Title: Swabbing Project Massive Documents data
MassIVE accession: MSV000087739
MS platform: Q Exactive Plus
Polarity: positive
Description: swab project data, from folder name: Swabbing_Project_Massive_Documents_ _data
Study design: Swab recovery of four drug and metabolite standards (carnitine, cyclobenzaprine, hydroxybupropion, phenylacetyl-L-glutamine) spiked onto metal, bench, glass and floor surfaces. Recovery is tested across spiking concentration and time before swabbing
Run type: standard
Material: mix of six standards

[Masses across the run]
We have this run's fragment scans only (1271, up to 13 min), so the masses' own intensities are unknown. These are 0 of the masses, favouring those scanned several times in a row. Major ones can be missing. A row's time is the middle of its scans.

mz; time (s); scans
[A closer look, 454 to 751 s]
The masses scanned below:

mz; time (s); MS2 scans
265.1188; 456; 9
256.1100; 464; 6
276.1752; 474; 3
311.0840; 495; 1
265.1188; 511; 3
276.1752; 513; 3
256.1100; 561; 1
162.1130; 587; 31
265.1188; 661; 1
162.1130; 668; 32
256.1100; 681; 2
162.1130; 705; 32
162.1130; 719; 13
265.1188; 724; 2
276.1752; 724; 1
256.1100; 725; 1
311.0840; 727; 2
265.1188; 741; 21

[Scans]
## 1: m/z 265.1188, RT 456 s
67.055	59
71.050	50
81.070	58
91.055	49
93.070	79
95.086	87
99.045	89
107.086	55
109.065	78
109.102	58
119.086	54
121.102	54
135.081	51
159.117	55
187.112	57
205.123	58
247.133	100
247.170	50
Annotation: The ion is C13H17N2O4+. Likely class: Carboxylic acids and derivatives. A better scan would help confirm this.
Peaks:
  159.117: C12H15+
  135.081: C9H11O+
  121.102: C9H13+
  119.086: C9H11+
  109.102: C8H13+
  109.065: C7H9O+
  107.086: C8H11+
  99.045: C5H7O2+
  95.086: C7H11+
  93.070: C7H9+
  91.055: C7H7+
  81.070: C6H9+
  71.050: C4H7O+
  67.055: C5H7+

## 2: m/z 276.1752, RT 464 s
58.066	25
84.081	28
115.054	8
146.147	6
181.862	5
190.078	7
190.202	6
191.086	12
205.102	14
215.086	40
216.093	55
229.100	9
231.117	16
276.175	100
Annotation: [M+H]+ of C20H21N; probably cyclobenzaprine, CN(C)CCC=C1c2ccccc2C=Cc2ccccc21 or a near isomer.
Chance of each structure for C20H21N [M+H]+:
  cyclobenzaprine, CN(C)CCC=C1c2ccccc2C=Cc2ccccc21 38%
  not listed 62%
Peaks:
  276.175: C20H22N+ (precursor)
  231.117: C18H15+
  216.093: C17H12+•
  205.102: C16H13+
  191.086: C15H11+
  190.078: C15H10+•
  115.054: C9H7+
  84.081: C5H10N+
  58.066: C3H8N+

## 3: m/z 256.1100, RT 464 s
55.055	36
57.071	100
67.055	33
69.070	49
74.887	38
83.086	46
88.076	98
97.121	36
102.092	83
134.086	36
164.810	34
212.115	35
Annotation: Ion formula probably C13H19ClNO2+. A better scan would help confirm this.
Peaks:
  102.092: C5H12NO+
  88.076: C4H10NO+
  83.086: C6H11+
  69.070: C5H9+
  67.055: C5H7+
  57.071: C4H9+
  55.055: C4H7+

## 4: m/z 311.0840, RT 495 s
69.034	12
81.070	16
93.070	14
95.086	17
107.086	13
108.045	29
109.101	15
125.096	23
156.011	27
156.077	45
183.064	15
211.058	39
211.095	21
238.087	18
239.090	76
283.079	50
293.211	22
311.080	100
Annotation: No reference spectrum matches. No formula scored well. Small ions: 109.101 C8H13+, 107.086 C8H11+, 95.086 C7H11+, 93.070 C7H9+, 81.070 C6H9+, 69.034 C4H5O+.

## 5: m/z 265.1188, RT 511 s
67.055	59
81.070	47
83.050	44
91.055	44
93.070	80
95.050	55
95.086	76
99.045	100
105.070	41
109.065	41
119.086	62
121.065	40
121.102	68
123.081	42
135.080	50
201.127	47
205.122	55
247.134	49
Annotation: [M+H]+ of C13H16N2O4, probably Phenylacetylglutamine, NC(=O)CCC(NC(=O)Cc1ccccc1)C(=O)O. Likely class: Carboxylic acids and derivatives. A better scan would help confirm this.
Chance of each structure for C13H16N2O4 [M+H]+:
  Phenylacetylglutamine, NC(=O)CCC(NC(=O)Cc1ccccc1)C(=O)O 75%
  not listed 25%
Peaks:
  135.080: C9H11O+
  123.081: C8H11O+
  121.102: C9H13+
  121.065: C8H9O+ (*C(=O)Cc1ccccc1)
  119.086: C9H11+
  109.065: C7H9O+
  105.070: C8H9+
  99.045: C5H7O2+
  95.086: C7H11+
  95.050: C6H7O+
  93.070: C7H9+ (*Cc1ccccc1)
  91.055: C7H7+ benzyl/tropylium
  83.050: C5H7O+
  81.070: C6H9+
  67.055: C5H7+

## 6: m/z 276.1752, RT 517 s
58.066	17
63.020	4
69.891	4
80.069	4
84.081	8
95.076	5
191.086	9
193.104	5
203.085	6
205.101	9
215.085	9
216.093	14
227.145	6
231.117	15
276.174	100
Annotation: [M+H]+ of C20H21N; probably cyclobenzaprine, CN(C)CCC=C1c2ccccc2C=Cc2ccccc21 or a near isomer. Likely class: Dibenzocycloheptenes.
Chance of each structure for C20H21N [M+H]+:
  cyclobenzaprine, CN(C)CCC=C1c2ccccc2C=Cc2ccccc21 36%
  not listed 64%
Peaks:
  276.174: C20H22N+ (precursor)
  231.117: C18H15+
  216.093: C17H12+•
  205.101: C16H13+
  203.085: C16H11+
  191.086: C15H11+
  84.081: C5H10N+
  58.066: C3H8N+

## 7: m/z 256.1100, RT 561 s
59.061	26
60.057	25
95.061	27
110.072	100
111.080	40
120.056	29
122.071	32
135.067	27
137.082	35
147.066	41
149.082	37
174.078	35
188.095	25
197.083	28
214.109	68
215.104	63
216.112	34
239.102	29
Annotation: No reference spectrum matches. Tentative formulas, best first: C14H14N3O2+, score 0.17. Small ions: 95.061 C5H7N2+, 59.061 C2H7N2+.

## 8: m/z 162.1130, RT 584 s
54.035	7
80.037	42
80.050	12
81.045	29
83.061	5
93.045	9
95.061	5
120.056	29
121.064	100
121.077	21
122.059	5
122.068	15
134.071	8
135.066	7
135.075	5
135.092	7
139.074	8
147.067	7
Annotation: The ion is C7H16NO3+. A better scan would help confirm this. Much of the strong signal is not assigned to this ion.

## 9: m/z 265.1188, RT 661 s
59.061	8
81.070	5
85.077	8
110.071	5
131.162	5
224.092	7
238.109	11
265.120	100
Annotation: Ion formula probably C13H17N2O4+. A better scan would help confirm this.
Peaks:
  265.120: C13H17N2O4+ (precursor)
  224.092: C11H14NO4+
  85.077: C4H9N2+
  81.070: C6H9+
  59.061: C2H7N2+

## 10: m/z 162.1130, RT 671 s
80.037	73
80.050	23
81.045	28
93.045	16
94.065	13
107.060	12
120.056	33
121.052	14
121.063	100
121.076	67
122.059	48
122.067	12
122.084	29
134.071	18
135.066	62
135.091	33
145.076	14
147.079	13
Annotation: The ion is C7H16NO3+. A better scan would help confirm this. Much of the strong signal is not assigned to this ion.

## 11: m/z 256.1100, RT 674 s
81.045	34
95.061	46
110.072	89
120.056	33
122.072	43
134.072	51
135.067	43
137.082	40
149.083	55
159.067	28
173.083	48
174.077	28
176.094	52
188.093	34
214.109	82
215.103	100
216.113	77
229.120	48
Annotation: Likely magnesium adduct ion: MgC18H16+.

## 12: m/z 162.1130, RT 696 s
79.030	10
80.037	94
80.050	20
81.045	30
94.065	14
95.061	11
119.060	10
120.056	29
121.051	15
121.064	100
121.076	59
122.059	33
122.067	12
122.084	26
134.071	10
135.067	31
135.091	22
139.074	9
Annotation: Ion formula probably C7H16NO3+. This spectrum alone may not be enough to confirm it. Much of the strong signal is not assigned to this ion.

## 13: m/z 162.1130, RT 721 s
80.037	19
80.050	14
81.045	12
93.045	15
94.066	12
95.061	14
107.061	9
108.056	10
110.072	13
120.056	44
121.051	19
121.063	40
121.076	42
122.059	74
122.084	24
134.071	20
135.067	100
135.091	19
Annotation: The ion is C7H16NO3+. A better scan would help confirm this.

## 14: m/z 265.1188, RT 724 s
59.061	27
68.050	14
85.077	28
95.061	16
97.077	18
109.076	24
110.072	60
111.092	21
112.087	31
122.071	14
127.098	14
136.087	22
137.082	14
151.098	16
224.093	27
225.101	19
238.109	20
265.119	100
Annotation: Ion formula probably C13H17N2O4+. A better scan would help confirm this.
Peaks:
  265.119: C13H17N2O4+ (precursor)
  238.109: C12H16NO4+
  225.101: C11H15NO4+•
  224.093: C11H14NO4+
  137.082: C5H13O4+
  111.092: C6H11N2+
  109.076: C6H9N2+
  97.077: C5H9N2+
  95.061: C5H7N2+
  85.077: C4H9N2+
  68.050: C4H6N+
  59.061: C2H7N2+

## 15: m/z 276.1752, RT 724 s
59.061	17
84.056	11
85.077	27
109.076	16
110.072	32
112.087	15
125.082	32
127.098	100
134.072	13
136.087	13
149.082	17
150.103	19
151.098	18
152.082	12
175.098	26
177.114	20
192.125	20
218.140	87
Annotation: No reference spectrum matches. No formula scored well. Small ions: 85.077 C4H9N2+, 59.061 C2H7N2+.

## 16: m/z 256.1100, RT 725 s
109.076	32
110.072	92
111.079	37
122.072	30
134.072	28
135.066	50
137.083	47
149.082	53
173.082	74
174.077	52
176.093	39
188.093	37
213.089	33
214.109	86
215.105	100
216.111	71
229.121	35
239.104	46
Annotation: Likely magnesium adduct ion: MgC18H16+.

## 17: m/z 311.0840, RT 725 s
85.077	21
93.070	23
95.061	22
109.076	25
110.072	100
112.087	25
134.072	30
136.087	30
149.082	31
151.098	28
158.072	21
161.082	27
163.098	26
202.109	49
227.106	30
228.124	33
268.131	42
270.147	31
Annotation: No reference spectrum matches. No formula scored well. Small ions: 109.076 C6H9N2+, 95.061 C5H7N2+, 93.070 C7H9+, 85.077 C4H9N2+.

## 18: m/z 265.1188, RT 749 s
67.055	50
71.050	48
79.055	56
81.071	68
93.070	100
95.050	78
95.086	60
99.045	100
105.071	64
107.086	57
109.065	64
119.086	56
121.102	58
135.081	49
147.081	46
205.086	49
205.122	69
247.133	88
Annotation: The ion is C13H17N2O4+. A better scan would help confirm this.
Peaks:
  205.086: C12H13O3+
  147.081: C10H11O+
  135.081: C9H11O+
  121.102: C9H13+
  119.086: C9H11+
  109.065: C7H9O+
  107.086: C8H11+
  105.071: C8H9+
  99.045: C5H7O2+
  95.086: C7H11+
  95.050: C6H7O+
  93.070: C7H9+
  81.071: C6H9+
  79.055: C6H7+
  71.050: C4H7O+
  67.055: C5H7+

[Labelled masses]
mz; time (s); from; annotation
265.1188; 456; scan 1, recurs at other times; probably C13H17N2O4+ (perhaps background, or a peak's tail)
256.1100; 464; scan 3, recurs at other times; tentatively C13H19ClNO2+ (perhaps background, or a peak's tail)
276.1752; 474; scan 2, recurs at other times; likely cyclobenzaprine or an isomer, C20H21N [M+H]+ (perhaps background, or a peak's tail)
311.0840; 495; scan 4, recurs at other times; no label (perhaps background, or a peak's tail)
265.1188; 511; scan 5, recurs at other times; likely Phenylacetylglutamine, C13H16N2O4 [M+H]+ (perhaps background, or a peak's tail)
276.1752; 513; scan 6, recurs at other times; likely cyclobenzaprine or an isomer, C20H21N [M+H]+ (perhaps background, or a peak's tail)
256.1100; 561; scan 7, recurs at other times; no label (perhaps background, or a peak's tail)
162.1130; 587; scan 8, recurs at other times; probably C7H16NO3+ (the spectrum may be mixed) (perhaps background, or a peak's tail)
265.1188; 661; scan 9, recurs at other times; tentatively C13H17N2O4+ (perhaps background, or a peak's tail)
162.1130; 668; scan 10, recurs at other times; probably C7H16NO3+ (the spectrum may be mixed) (perhaps background, or a peak's tail)
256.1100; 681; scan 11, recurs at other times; probably a magnesium adduct ion (perhaps background, or a peak's tail)
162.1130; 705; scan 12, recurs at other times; tentatively C7H16NO3+ (the spectrum may be mixed) (perhaps background, or a peak's tail)
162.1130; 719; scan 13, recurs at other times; probably C7H16NO3+ (perhaps background, or a peak's tail)
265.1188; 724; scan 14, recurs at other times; tentatively C13H17N2O4+ (perhaps background, or a peak's tail)
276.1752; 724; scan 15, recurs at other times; no label (perhaps background, or a peak's tail)
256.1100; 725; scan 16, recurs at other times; probably a magnesium adduct ion (perhaps background, or a peak's tail)
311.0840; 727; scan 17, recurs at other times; no label (perhaps background, or a peak's tail)
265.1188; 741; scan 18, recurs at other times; probably C13H17N2O4+ (perhaps background, or a peak's tail)